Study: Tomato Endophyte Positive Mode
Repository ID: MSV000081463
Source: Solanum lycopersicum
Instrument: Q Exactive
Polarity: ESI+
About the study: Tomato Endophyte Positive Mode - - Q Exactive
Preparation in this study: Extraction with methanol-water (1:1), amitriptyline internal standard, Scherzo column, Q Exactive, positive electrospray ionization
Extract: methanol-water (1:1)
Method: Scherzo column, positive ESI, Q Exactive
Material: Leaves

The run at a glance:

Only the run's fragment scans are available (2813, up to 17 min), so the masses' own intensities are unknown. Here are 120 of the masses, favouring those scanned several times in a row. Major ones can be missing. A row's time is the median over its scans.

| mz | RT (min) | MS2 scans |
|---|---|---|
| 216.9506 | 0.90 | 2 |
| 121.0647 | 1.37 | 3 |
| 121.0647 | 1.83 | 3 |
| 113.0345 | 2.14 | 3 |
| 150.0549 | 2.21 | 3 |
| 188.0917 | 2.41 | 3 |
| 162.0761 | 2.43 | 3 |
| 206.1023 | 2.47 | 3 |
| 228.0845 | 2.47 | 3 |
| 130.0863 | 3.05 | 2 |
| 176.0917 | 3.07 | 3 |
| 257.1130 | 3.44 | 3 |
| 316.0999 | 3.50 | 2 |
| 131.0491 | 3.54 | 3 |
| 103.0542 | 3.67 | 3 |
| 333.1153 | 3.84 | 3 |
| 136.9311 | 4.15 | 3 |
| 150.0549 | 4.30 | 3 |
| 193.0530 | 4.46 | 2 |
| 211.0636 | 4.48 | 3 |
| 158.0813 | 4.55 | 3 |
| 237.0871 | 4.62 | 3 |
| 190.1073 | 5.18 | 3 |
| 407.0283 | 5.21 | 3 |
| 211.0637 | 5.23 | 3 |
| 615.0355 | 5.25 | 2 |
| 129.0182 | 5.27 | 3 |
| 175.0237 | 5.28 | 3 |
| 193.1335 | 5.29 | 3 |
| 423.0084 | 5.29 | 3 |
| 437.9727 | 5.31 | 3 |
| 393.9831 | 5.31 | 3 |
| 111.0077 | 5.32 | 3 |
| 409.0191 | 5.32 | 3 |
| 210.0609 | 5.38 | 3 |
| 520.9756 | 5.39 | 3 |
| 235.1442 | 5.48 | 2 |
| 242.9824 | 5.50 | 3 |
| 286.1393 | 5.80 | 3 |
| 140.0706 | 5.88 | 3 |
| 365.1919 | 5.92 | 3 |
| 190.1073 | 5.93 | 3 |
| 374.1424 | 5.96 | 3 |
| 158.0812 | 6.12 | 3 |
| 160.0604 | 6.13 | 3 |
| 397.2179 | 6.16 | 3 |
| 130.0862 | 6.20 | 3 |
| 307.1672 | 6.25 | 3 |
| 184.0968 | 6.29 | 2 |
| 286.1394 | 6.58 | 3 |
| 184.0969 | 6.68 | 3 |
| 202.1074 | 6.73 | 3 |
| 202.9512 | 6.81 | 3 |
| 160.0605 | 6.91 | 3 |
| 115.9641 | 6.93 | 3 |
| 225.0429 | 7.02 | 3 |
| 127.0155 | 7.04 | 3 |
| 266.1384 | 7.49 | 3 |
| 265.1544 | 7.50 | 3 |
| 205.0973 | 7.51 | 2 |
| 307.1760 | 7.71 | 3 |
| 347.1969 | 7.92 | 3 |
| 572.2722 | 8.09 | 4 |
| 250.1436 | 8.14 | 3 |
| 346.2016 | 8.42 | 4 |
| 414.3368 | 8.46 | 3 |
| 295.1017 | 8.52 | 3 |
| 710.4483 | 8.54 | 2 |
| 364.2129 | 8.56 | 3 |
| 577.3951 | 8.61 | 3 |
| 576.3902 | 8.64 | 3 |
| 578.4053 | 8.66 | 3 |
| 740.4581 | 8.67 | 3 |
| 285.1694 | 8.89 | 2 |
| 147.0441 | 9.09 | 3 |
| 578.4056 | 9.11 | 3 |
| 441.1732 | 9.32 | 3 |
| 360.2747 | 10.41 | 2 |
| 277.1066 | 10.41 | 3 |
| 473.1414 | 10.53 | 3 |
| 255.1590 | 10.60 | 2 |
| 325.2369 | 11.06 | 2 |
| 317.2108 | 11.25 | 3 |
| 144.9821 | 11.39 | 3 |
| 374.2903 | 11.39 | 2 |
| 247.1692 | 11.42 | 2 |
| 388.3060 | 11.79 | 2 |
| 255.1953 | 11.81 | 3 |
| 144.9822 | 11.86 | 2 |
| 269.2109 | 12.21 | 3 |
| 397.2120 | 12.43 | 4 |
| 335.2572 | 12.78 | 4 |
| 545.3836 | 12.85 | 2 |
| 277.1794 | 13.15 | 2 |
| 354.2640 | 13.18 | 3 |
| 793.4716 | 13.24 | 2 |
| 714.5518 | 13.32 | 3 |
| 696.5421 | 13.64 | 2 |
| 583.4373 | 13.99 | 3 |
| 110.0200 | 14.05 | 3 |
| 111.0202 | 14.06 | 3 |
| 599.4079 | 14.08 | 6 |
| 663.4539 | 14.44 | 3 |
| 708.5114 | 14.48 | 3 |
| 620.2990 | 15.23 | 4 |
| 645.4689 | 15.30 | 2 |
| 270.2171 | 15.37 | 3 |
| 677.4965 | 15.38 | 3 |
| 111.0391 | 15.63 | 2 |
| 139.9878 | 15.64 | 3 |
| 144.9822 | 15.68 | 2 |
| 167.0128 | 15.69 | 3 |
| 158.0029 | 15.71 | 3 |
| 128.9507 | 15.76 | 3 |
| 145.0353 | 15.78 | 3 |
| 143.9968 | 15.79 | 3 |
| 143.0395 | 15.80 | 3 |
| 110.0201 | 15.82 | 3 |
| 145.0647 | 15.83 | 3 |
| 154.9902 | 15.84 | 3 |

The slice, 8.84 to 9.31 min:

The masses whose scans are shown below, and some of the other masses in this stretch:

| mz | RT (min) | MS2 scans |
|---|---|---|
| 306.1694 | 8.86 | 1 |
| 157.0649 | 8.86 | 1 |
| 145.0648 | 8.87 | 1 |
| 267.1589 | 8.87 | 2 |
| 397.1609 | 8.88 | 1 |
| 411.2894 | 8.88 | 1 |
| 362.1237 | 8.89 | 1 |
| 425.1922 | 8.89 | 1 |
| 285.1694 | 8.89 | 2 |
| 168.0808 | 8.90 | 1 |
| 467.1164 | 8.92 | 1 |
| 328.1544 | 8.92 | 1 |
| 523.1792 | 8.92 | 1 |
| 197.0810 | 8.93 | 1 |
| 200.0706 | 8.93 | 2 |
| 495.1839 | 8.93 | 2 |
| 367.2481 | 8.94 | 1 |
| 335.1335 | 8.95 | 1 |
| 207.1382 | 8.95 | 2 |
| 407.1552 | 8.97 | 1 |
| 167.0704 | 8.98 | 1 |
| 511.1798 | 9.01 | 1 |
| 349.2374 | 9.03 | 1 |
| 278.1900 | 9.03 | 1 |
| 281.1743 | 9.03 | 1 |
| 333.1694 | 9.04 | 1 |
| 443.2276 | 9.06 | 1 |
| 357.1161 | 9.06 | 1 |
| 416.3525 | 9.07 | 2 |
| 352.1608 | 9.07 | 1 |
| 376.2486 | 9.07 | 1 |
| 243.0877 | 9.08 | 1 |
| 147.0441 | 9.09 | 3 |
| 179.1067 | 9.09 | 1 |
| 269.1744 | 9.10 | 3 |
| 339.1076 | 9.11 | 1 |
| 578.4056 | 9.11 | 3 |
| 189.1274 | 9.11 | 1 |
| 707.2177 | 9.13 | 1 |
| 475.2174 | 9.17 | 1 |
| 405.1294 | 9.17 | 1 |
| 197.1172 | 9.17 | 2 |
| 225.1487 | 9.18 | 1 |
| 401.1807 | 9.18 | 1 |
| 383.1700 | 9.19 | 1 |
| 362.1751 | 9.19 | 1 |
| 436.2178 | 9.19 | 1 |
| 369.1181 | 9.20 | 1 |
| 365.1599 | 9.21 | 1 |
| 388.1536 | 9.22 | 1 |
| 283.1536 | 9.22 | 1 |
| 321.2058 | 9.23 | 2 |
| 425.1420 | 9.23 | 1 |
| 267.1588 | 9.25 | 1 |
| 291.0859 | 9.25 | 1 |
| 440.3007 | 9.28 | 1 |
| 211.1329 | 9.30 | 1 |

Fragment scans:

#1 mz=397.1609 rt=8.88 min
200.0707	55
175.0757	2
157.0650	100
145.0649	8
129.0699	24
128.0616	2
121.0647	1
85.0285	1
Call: Tentative composition C21H26NaO6+. Another ion of the same compound would help confirm this.
Annotated peaks:
- 129.0699 = C10H9+
- 145.0649 = C10H9O+
- 157.0650 = C11H9O+

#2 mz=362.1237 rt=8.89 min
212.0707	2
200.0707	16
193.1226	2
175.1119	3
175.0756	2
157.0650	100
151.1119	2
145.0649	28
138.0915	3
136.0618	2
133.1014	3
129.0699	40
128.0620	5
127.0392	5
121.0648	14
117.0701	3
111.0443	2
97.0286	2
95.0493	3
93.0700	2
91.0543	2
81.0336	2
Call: Tentative composition C18H20NO7+.
Annotated peaks:
- 121.0648 = C8H9O+
- 127.0392 = C6H7O3+
- 129.0699 = C10H9+
- 145.0649 = C10H9O+
- 157.0650 = C11H9O+
- 200.0707 = C12H10NO2+ (C6H10O5 lost)

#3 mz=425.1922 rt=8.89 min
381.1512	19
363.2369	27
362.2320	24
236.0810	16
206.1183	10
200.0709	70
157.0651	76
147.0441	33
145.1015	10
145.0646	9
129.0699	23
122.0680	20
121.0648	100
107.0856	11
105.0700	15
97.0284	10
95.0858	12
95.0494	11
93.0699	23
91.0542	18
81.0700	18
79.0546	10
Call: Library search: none. Tentative formulas, best first: C20H29N2O8+ 0.12. Fragments with one fitting formula: 145.1015 C11H13+, 129.0699 C10H9+, 121.0648 C8H9O+, 107.0856 C8H11+, 105.0700 C8H9+, 97.0284 C5H5O2+, 95.0858 C7H11+, 95.0494 C6H7O+, 93.0699 C7H9+, 91.0542 C7H7+, 81.0700 C6H9+, 79.0546 C6H7+.

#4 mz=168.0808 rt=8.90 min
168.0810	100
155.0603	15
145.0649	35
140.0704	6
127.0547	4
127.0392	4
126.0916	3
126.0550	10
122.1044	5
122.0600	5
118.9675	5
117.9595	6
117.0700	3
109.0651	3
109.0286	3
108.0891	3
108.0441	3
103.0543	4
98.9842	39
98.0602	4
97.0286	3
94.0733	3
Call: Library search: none. No confident formula. Fragments with one fitting formula: 127.0547 C10H7+.

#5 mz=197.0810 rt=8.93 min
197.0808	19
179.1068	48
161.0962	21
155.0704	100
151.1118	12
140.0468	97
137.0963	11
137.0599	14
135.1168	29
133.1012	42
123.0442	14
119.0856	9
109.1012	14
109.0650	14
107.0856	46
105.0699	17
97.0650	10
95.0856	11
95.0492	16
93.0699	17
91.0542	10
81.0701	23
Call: Likely formula C10H12O4 ([M+H]+, ion C10H13O4+).
Annotated peaks:
- 81.0701 = C6H9+ (C4H4O4 lost)
- 91.0542 = C7H7+ (C3H6O4 lost)
- 93.0699 = C7H9+ (C3H4O4 lost)
- 95.0492 = C6H7O+ (C4H6O3 lost)
- 95.0856 = C7H11+ (C3H2O4 lost)
- 97.0650 = C6H9O+ (C4H4O3 lost)
- 105.0699 = C8H9+ (C2H4O4 lost)
- 107.0856 = C8H11+ (C2H2O4 lost)
- 109.0650 = C7H9O+ (C3H4O3 lost)
- 109.1012 = C8H13+ (C2O4 lost)
- 119.0856 = C9H11+ (CH2O4 lost)
- 123.0442 = C7H7O2+ (C3H6O2 lost)
- 137.0599 = C8H9O2+ (C2H4O2 lost)
- 140.0468 = C7H8O3+•
- 155.0704 = C8H11O3+ (C2H2O lost)
- 197.0808 = precursor
Ranked candidates for C10H12O4 [M+H]+:
- 3',5'-Dimethoxy-4'-hydroxyacetophenone, COc1cc(C(C)=O)cc(OC)c1O (15%)
- 1-(3-hydroxy-4,5-dimethoxyphenyl)ethanone, COc1cc(C(C)=O)cc(O)c1OC (4%)
- other (81%)

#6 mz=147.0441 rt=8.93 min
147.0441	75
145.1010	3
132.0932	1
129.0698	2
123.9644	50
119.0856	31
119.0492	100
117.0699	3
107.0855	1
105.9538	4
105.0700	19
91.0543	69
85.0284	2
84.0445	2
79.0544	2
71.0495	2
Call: Composition C9H7O2+; not identified further.
Annotated peaks:
- 91.0543 = C7H7+ (C2O2 lost)
- 119.0492 = C8H7O+ (CO lost)
- 147.0441 = precursor

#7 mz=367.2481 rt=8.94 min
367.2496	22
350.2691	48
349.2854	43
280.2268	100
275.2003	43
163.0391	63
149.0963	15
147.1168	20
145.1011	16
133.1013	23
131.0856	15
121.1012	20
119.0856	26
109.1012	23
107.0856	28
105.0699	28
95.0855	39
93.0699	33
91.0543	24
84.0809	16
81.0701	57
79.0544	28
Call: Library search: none. No confident formula. Fragments with one fitting formula: 149.0963 C10H13O+, 147.1168 C11H15+, 145.1011 C11H13+, 133.1013 C10H13+, 131.0856 C10H11+, 121.1012 C9H13+, 119.0856 C9H11+, 109.1012 C8H13+, 107.0856 C8H11+, 105.0699 C8H9+, 95.0855 C7H11+, 93.0699 C7H9+, 91.0543 C7H7+, 84.0809 C5H10N+, 81.0701 C6H9+, 79.0544 C6H7+.

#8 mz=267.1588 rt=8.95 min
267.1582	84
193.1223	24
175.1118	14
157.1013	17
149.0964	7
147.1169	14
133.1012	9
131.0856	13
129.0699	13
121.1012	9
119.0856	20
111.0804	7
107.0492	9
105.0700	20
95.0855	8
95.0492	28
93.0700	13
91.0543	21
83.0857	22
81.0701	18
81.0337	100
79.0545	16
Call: Likely formula C15H22O4 ([M+H]+, ion C15H23O4+).
Annotated peaks:
- 79.0545 = C6H7+ (C9H16O4 lost)
- 81.0337 = C5H5O+ (C10H18O3 lost)
- 81.0701 = C6H9+ (C9H14O4 lost)
- 83.0857 = C6H11+ (C9H12O4 lost)
- 91.0543 = C7H7+ (C8H16O4 lost)
- 93.0700 = C7H9+ (C8H14O4 lost)
- 95.0492 = C6H7O+ (C9H16O3 lost)
- 95.0855 = C7H11+ (C8H12O4 lost)
- 105.0700 = C8H9+ (C7H14O4 lost)
- 107.0492 = C7H7O+ (C8H16O3 lost)
- 111.0804 = C7H11O+ (C8H12O3 lost)
- 119.0856 = C9H11+ (C6H12O4 lost)
- 121.1012 = C9H13+ (C6H10O4 lost)
- 129.0699 = C10H9+
- 131.0856 = C10H11+ (C5H12O4 lost)
- 133.1012 = C10H13+ (C5H10O4 lost)
- 147.1169 = C11H15+ (C4H8O4 lost)
- 149.0964 = C10H13O+ (C5H10O3 lost)
- 157.1013 = C12H13+
- 175.1118 = C12H15O+ (C3H8O3 lost)
- 193.1223 = C12H17O2+ (C3H6O2 lost)
- 267.1582 = precursor
Ranked candidates for C15H22O4 [M+H]+:
- O=C(CCCCCCCc1ccco1)OCC1CO1 (in silico) (14%)
- other (86%)

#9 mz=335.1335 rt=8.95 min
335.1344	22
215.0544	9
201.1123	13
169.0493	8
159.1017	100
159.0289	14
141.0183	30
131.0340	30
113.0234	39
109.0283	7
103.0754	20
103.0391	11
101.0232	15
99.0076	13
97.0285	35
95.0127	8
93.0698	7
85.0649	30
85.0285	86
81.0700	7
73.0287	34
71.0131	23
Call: Composition C14H23O9+; not identified further.
Annotated peaks:
- 71.0131 = C3H3O2+
- 73.0287 = C3H5O2+
- 81.0700 = C6H9+
- 85.0285 = C4H5O2+
- 85.0649 = C5H9O+
- 93.0698 = C7H9+
- 95.0127 = C5H3O2+
- 97.0285 = C5H5O2+
- 99.0076 = C4H3O3+
- 101.0232 = C4H5O3+
- 103.0391 = C4H7O3+
- 103.0754 = C5H11O2+
- 109.0283 = C6H5O2+
- 113.0234 = C5H5O3+
- 131.0340 = C5H7O4+
- 141.0183 = C6H5O4+ (C8H18O5 lost)
- 159.0289 = C6H7O5+ (C8H16O4 lost)
- 159.1017 = C8H15O3+ (C6H8O6 lost)
- 169.0493 = C8H9O4+ (C6H14O5 lost)
- 201.1123 = C10H17O4+ (C4H6O5 lost)
- 215.0544 = C9H11O6+ (C5H12O3 lost)
- 335.1344 = precursor

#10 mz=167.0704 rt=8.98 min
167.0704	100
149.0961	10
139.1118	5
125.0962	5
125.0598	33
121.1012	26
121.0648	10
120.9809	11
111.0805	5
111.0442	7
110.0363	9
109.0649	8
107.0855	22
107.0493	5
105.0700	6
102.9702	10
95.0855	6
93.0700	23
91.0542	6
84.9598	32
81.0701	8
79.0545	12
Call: Composition C9H11O3+; not identified further.
Annotated peaks:
- 79.0545 = C6H7+ (C3H4O3 lost)
- 81.0701 = C6H9+ (C3H2O3 lost)
- 91.0542 = C7H7+ (C2H4O3 lost)
- 93.0700 = C7H9+ (C2H2O3 lost)
- 95.0855 = C7H11+ (C2O3 lost)
- 105.0700 = C8H9+ (CH2O3 lost)
- 107.0493 = C7H7O+ (C2H4O2 lost)
- 109.0649 = C7H9O+ (C2H2O2 lost)
- 110.0363 = C6H6O2+•
- 111.0442 = C6H7O2+ (C3H4O lost)
- 111.0805 = C7H11O+ (C2O2 lost)
- 121.0648 = C8H9O+ (CH2O2 lost)
- 125.0598 = C7H9O2+ (C2H2O lost)
- 167.0704 = precursor

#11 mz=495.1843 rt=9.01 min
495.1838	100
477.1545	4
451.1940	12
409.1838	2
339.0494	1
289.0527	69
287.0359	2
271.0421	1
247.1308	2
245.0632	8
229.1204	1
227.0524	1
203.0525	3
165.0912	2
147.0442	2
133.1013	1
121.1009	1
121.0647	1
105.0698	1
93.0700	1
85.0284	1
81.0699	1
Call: Likely formula C22H32O11 ([M+Na]+, ion C22H32NaO11+).
Annotated peaks:
- 203.0525 = C6H12NaO6+
- 245.0632 = C8H14NaO7+
- 289.0527 = C9H14NaO9+
- 451.1940 = C21H32NaO9+ (CO2 lost)
- 495.1838 = precursor

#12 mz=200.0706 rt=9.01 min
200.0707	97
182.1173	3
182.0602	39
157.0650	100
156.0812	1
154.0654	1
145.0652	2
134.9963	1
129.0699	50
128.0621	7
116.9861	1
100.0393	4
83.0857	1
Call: Composition C12H10NO2+; not identified further.
Annotated peaks:
- 129.0699 = C10H9+ (C2HNO2 lost)
- 157.0650 = C11H9O+ (HNCO lost)
- 182.0602 = C12H8NO+ (H2O lost)
- 200.0707 = precursor

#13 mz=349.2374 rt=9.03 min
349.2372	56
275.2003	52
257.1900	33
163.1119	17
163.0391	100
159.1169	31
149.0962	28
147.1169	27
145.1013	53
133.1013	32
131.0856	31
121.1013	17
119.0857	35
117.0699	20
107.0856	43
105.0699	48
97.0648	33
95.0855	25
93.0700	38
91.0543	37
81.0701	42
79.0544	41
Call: Composition C21H33O4+; not identified further.
Annotated peaks:
- 79.0544 = C6H7+
- 81.0701 = C6H9+
- 91.0543 = C7H7+
- 93.0700 = C7H9+
- 95.0855 = C7H11+
- 97.0648 = C6H9O+
- 105.0699 = C8H9+
- 107.0856 = C8H11+
- 117.0699 = C9H9+
- 119.0857 = C9H11+
- 121.1013 = C9H13+
- 131.0856 = C10H11+
- 133.1013 = C10H13+
- 145.1013 = C11H13+
- 147.1169 = C11H15+
- 149.0962 = C10H13O+
- 159.1169 = C12H15+ (C9H18O4 lost)
- 163.0391 = C9H7O3+ (C12H26O lost)
- 163.1119 = C11H15O+ (C10H18O3 lost)
- 257.1900 = C18H25O+ (C3H8O3 lost)
- 275.2003 = C18H27O2+ (C3H6O2 lost)
- 349.2372 = precursor

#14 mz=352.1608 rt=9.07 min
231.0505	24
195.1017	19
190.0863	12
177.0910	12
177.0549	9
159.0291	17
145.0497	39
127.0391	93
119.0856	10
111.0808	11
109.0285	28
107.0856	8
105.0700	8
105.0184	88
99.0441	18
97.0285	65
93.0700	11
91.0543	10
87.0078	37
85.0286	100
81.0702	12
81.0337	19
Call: Likely formula C14H22O9 ([M+NH4]+, ion C14H26NO9+).
Annotated peaks:
- 81.0337 = C5H5O+
- 81.0702 = C6H9+
- 85.0286 = C4H5O2+
- 87.0078 = C3H3O3+
- 91.0543 = C7H7+
- 93.0700 = C7H9+
- 97.0285 = C5H5O2+
- 99.0441 = C5H7O2+
- 105.0184 = C3H5O4+
- 105.0700 = C8H9+
- 107.0856 = C8H11+
- 109.0285 = C6H5O2+
- 111.0808 = C7H11O+
- 119.0856 = C9H11+
- 127.0391 = C6H7O3+
- 145.0497 = C6H9O4+
- 159.0291 = C6H7O5+ (C8H19NO4 lost)
- 177.0549 = C10H9O3+
- 177.0910 = C11H13O2+
- 190.0863 = C11H12NO2+
- 195.1017 = C11H15O3+
Ranked candidates for C14H22O9 [M+NH4]+:
- CC(C)=CCOC1OC(COC(=O)CC(=O)O)C(O)C(O)C1O (in silico) (10%)
- C=CC(C)(C)OC1OC(COC(=O)CC(=O)O)C(O)C(O)C1O (in silico) (4%)
- other (86%)

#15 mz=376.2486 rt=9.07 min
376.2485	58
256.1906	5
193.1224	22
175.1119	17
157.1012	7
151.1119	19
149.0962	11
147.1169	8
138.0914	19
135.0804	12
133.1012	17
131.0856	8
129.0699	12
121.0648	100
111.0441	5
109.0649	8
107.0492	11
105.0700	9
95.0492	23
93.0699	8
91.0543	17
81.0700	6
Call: Composition C22H34NO4+; not identified further.
Annotated peaks:
- 81.0700 = C6H9+
- 91.0543 = C7H7+
- 93.0699 = C7H9+
- 95.0492 = C6H7O+
- 105.0700 = C8H9+
- 107.0492 = C7H7O+
- 109.0649 = C7H9O+
- 111.0441 = C6H7O2+
- 121.0648 = C8H9O+
- 129.0699 = C10H9+
- 131.0856 = C10H11+
- 133.1012 = C10H13+
- 135.0804 = C9H11O+
- 138.0914 = C8H12NO+
- 147.1169 = C11H15+
- 149.0962 = C10H13O+
- 151.1119 = C10H15O+
- 157.1012 = C12H13+
- 175.1119 = C12H15O+
- 193.1224 = C12H17O2+ (C10H17NO2 lost)
- 256.1906 = C14H26NO3+ (C8H8O lost)
- 376.2485 = precursor

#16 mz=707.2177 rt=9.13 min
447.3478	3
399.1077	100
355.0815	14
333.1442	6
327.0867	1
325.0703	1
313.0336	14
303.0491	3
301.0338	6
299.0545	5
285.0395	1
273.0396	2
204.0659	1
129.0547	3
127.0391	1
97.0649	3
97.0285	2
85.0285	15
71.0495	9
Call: Tentative composition C33H39O17+.
Annotated peaks:
- 71.0495 = C4H7O+
- 85.0285 = C4H5O2+
- 299.0545 = C16H11O6+
- 301.0338 = C15H9O7+
- 313.0336 = C16H9O7+
- 355.0815 = C19H15O7+
- 399.1077 = C21H19O8+

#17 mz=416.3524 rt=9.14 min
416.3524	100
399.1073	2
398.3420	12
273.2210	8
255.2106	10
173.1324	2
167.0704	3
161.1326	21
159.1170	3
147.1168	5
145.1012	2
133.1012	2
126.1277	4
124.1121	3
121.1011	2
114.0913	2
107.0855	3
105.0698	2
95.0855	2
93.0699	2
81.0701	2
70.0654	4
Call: Tomatidine, C27H45NO2, [M+H]+, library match (level 2). SMILES CC1CCC2(NC1)OC1CC3C4CCC5CC(O)CCC5(C)C4CCC3(C)C1C2C. (Lipids and lipid-like molecules / Steroids and steroid derivatives).
Annotated peaks:
- 70.0654 = C4H8N+
- 81.0701 = C6H9+
- 93.0699 = C7H9+
- 95.0855 = C7H11+
- 105.0698 = C8H9+
- 107.0855 = C8H11+
- 114.0913 = C6H12NO+
- 121.1011 = C9H13+
- 124.1121 = C8H14N+
- 126.1277 = C8H16N+
- 133.1012 = C10H13+
- 145.1012 = C11H13+
- 147.1168 = C11H15+
- 159.1170 = C12H15+
- 161.1326 = C12H17+
- 173.1324 = C13H17+
- 255.2106 = C19H27+ (C8H19NO2 lost)
- 273.2210 = C19H29O+ (C8H17NO lost)
- 398.3420 = C27H44NO+ (H2O lost)
- 416.3524 = precursor

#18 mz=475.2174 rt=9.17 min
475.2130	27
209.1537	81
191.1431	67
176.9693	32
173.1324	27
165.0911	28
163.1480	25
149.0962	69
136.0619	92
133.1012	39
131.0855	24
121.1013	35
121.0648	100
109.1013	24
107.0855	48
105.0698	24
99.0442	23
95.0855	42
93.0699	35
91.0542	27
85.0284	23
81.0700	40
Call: Likely formula C22H34O11 ([M+H]+, ion C22H35O11+). A better scan would help confirm this.
Annotated peaks:
- 81.0700 = C6H9+
- 85.0284 = C4H5O2+
- 91.0542 = C7H7+
- 93.0699 = C7H9+
- 95.0855 = C7H11+
- 99.0442 = C5H7O2+
- 105.0698 = C8H9+
- 107.0855 = C8H11+
- 109.1013 = C8H13+
- 121.0648 = C8H9O+
- 121.1013 = C9H13+
- 131.0855 = C10H11+
- 133.1012 = C10H13+
- 149.0962 = C10H13O+
- 163.1480 = C12H19+
- 165.0911 = C10H13O2+
- 173.1324 = C13H17+
- 191.1431 = C13H19O+
- 209.1537 = C13H21O2+
- 475.2130 = precursor

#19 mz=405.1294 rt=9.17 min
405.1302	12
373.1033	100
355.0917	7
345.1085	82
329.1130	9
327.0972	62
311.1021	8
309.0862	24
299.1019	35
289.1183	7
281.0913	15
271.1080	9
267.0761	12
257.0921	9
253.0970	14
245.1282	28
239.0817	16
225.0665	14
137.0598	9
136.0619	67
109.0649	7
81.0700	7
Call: Likely formula C19H20N2O8 ([M+H]+, ion C19H21N2O8+).
Annotated peaks:
- 81.0700 = C6H9+
- 109.0649 = C7H9O+
- 137.0598 = C8H9O2+
- 225.0665 = C13H9N2O2+ (C6H12O6 lost)
- 239.0817 = C14H11N2O2+ (C5H10O6 lost)
- 245.1282 = C14H17N2O2+ (C5H4O6 lost)
- 253.0970 = C15H13N2O2+ (C4H8O6 lost)
- 257.0921 = C14H13N2O3+ (C5H8O5 lost)
- 267.0761 = C15H11N2O3+ (C4H10O5 lost)
- 271.1080 = C15H15N2O3+ (C4H6O5 lost)
- 281.0913 = C16H13N2O3+ (C3H8O5 lost)
- 289.1183 = C15H17N2O4+ (C4H4O4 lost)
- 299.1019 = C16H15N2O4+ (C3H6O4 lost)
- 309.0862 = C17H13N2O4+
- 311.1021 = C17H15N2O4+ (C2H6O4 lost)
- 327.0972 = C17H15N2O5+ (C2H6O3 lost)
- 329.1130 = C17H17N2O5+ (C2H4O3 lost)
- 345.1085 = C17H17N2O6+ (C2H4O2 lost)
- 355.0917 = C18H15N2O6+
- 373.1033 = C18H17N2O7+ (CH4O lost)
- 405.1302 = precursor

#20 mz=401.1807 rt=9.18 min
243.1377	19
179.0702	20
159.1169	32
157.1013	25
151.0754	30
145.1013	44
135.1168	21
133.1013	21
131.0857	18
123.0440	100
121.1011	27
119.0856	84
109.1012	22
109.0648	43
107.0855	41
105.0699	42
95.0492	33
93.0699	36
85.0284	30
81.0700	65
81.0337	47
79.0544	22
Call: Likely formula C19H28O9 ([M+H]+, ion C19H29O9+).
Annotated peaks:
- 79.0544 = C6H7+
- 81.0337 = C5H5O+
- 81.0700 = C6H9+
- 85.0284 = C4H5O2+
- 93.0699 = C7H9+
- 95.0492 = C6H7O+
- 105.0699 = C8H9+
- 107.0855 = C8H11+
- 109.0648 = C7H9O+
- 109.1012 = C8H13+
- 119.0856 = C9H11+
- 121.1011 = C9H13+
- 123.0440 = C7H7O2+
- 131.0857 = C10H11+
- 133.1013 = C10H13+
- 135.1168 = C10H15+
- 145.1013 = C11H13+
- 151.0754 = C9H11O2+
- 157.1013 = C12H13+
- 159.1169 = C12H15+
- 179.0702 = C10H11O3+
- 243.1377 = C16H19O2+

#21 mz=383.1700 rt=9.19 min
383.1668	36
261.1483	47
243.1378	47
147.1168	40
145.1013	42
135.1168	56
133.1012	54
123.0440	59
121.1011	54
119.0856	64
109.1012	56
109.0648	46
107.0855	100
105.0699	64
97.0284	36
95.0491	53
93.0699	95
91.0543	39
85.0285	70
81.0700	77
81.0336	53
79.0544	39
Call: Appears at about the same time as scan 20, and together they fit one molecule, C19H28O9, as [M+H]+ there and [M+H-H2O]+ here. That would make the ion C19H27O8+.
Annotated peaks:
- 79.0544 = C6H7+
- 81.0336 = C5H5O+
- 81.0700 = C6H9+
- 85.0285 = C4H5O2+
- 91.0543 = C7H7+
- 93.0699 = C7H9+
- 95.0491 = C6H7O+
- 97.0284 = C5H5O2+
- 105.0699 = C8H9+
- 107.0855 = C8H11+
- 109.0648 = C7H9O+
- 109.1012 = C8H13+
- 119.0856 = C9H11+
- 121.1011 = C9H13+
- 123.0440 = C7H7O2+
- 133.1012 = C10H13+
- 135.1168 = C10H15+
- 145.1013 = C11H13+
- 147.1168 = C11H15+
- 243.1378 = C16H19O2+ (C3H8O6 lost)
- 261.1483 = C16H21O3+ (C3H6O5 lost)
- 383.1668 = precursor

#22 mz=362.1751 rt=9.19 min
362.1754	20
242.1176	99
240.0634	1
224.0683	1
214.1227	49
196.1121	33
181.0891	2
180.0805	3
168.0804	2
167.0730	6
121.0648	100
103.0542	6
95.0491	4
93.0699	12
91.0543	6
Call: Composition C23H24NO3+; not identified further.
Annotated peaks:
- 91.0543 = C7H7+
- 93.0699 = C7H9+
- 95.0491 = C6H7O+
- 103.0542 = C8H7+
- 121.0648 = C8H9O+
- 196.1121 = C14H14N+ (C9H10O3 lost)
- 214.1227 = C14H16NO+ (C9H8O2 lost)
- 242.1176 = C15H16NO2+ (C8H8O lost)
- 362.1754 = precursor

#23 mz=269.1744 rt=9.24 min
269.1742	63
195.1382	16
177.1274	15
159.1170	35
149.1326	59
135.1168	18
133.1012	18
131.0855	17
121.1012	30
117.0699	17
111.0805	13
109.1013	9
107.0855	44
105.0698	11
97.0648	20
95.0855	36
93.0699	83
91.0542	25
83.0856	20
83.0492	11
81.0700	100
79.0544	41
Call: Composition C15H25O4+; not identified further.
Annotated peaks:
- 79.0544 = C6H7+ (C9H18O4 lost)
- 81.0700 = C6H9+ (C9H16O4 lost)
- 83.0492 = C5H7O+ (C10H18O3 lost)
- 83.0856 = C6H11+ (C9H14O4 lost)
- 91.0542 = C7H7+ (C8H18O4 lost)
- 93.0699 = C7H9+ (C8H16O4 lost)
- 95.0855 = C7H11+ (C8H14O4 lost)
- 97.0648 = C6H9O+ (C9H16O3 lost)
- 105.0698 = C8H9+ (C7H16O4 lost)
- 107.0855 = C8H11+ (C7H14O4 lost)
- 109.1013 = C8H13+ (C7H12O4 lost)
- 111.0805 = C7H11O+ (C8H14O3 lost)
- 117.0699 = C9H9+
- 121.1012 = C9H13+ (C6H12O4 lost)
- 131.0855 = C10H11+
- 133.1012 = C10H13+ (C5H12O4 lost)
- 135.1168 = C10H15+ (C5H10O4 lost)
- 149.1326 = C11H17+ (C4H8O4 lost)
- 159.1170 = C12H15+
- 177.1274 = C12H17O+ (C3H8O3 lost)
- 195.1382 = C12H19O2+ (C3H6O2 lost)
- 269.1742 = precursor

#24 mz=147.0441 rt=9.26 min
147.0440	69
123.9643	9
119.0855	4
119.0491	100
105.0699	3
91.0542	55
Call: Composition C9H7O2+; not identified further. Possibly formed in the source.
Annotated peaks:
- 91.0542 = C7H7+ (C2O2 lost)
- 119.0491 = C8H7O+ (CO lost)
- 147.0440 = precursor

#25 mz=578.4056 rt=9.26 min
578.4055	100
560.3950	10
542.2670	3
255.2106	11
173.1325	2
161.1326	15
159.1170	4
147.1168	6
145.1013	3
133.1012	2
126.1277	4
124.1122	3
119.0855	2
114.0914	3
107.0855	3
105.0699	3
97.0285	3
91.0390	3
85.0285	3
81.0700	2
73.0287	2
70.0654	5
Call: Composition C33H56NO7+; not identified further. Class: Steroids and steroid derivatives.
Annotated peaks:
- 70.0654 = C4H8N+
- 73.0287 = C3H5O2+
- 81.0700 = C6H9+
- 85.0285 = C4H5O2+
- 91.0390 = C3H7O3+
- 97.0285 = C5H5O2+
- 105.0699 = C8H9+
- 107.0855 = C8H11+
- 114.0914 = C6H12NO+
- 119.0855 = C9H11+
- 124.1122 = C8H14N+
- 126.1277 = C8H16N+
- 133.1012 = C10H13+
- 145.1013 = C11H13+
- 147.1168 = C11H15+
- 159.1170 = C12H15+
- 161.1326 = C12H17+
- 173.1325 = C13H17+
- 255.2106 = C19H27+
- 560.3950 = C33H54NO6+ (H2O lost)
- 578.4055 = precursor

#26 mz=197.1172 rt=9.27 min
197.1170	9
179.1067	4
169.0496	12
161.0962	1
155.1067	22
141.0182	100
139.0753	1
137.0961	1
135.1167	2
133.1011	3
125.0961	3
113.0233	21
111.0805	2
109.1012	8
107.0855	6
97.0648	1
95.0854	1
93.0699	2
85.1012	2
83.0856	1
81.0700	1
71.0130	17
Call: Composition C11H17O3+; not identified further. Some main peaks are unassigned, so the spectrum may be mixed.

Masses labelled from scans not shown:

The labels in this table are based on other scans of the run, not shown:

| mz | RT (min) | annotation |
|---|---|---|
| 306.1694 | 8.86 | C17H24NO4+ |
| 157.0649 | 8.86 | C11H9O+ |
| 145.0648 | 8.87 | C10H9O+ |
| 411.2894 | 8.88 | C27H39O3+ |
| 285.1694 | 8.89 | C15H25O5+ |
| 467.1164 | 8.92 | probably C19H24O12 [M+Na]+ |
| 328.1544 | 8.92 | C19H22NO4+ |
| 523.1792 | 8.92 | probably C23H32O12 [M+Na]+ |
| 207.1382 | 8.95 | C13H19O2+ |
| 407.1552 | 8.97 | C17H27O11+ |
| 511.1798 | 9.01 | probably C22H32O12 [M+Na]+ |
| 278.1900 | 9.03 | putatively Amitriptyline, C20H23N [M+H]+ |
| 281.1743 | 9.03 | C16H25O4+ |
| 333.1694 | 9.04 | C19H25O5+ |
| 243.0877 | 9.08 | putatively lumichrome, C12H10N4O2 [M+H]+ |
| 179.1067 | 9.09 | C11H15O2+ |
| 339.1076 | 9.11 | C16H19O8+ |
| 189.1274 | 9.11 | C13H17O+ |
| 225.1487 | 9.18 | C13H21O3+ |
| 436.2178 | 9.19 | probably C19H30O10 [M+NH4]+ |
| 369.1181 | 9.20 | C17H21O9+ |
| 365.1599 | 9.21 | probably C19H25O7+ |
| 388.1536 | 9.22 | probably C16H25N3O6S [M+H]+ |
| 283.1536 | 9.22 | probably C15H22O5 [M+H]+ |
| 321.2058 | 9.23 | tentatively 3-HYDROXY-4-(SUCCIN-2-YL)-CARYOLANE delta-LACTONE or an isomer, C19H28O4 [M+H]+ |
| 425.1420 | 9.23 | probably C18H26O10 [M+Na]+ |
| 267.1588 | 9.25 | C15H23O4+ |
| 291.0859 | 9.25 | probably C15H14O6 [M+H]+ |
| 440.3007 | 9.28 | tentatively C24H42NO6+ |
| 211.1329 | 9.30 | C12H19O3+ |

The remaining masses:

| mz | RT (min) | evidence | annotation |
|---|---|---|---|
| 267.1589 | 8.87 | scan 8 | probably C15H22O4 [M+H]+ |
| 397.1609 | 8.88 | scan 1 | tentatively C21H26NaO6+ |
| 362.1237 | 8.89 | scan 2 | tentatively C18H20NO7+ |
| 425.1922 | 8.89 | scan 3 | unknown |
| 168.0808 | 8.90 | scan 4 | unknown |
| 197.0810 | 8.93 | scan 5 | probably C10H12O4 [M+H]+ |
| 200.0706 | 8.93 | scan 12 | C12H10NO2+ |
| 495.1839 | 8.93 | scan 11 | probably C22H32O11 [M+Na]+ |
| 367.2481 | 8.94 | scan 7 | unknown |
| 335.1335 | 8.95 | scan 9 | C14H23O9+ |
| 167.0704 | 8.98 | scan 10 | C9H11O3+ |
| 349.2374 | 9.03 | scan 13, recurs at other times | C21H33O4+ (perhaps background, or a peak's tail) |
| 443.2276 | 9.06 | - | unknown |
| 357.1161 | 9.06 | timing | probably [M+Na]+ of the molecule that gives 352.1608 (C14H22O9) |
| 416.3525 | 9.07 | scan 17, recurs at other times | putatively Tomatidine, C27H45NO2 [M+H]+ (perhaps background, or a peak's tail) |
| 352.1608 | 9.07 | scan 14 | probably C14H22O9 [M+NH4]+ |
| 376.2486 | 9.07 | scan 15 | C22H34NO4+ |
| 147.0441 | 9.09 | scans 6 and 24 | C9H7O2+ |
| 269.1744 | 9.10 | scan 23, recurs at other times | C15H25O4+ (perhaps background, or a peak's tail) |
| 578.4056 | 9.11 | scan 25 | C33H56NO7+ |
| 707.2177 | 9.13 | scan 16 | tentatively C33H39O17+ |
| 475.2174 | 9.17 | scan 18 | probably C22H34O11 [M+H]+ |
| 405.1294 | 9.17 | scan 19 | probably C19H20N2O8 [M+H]+ |
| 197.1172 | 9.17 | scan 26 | probably C11H17O3+ (the spectrum may be mixed) |
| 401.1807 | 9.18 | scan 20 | probably C19H28O9 [M+H]+ |
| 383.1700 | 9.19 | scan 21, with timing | probably [M+H-H2O]+ of the molecule that gives 401.1807 (C19H28O9) |
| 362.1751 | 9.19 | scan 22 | C23H24NO3+ |

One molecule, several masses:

- At 9.07 min, 2 masses probably come from one molecule, C14H22O9: 352.1608 [M+NH4]+ and 357.1161 [M+Na]+.
- At 9.18 min, 2 masses probably come from one molecule, C19H28O9: 401.1807 [M+H]+ and 383.1700 [M+H-H2O]+.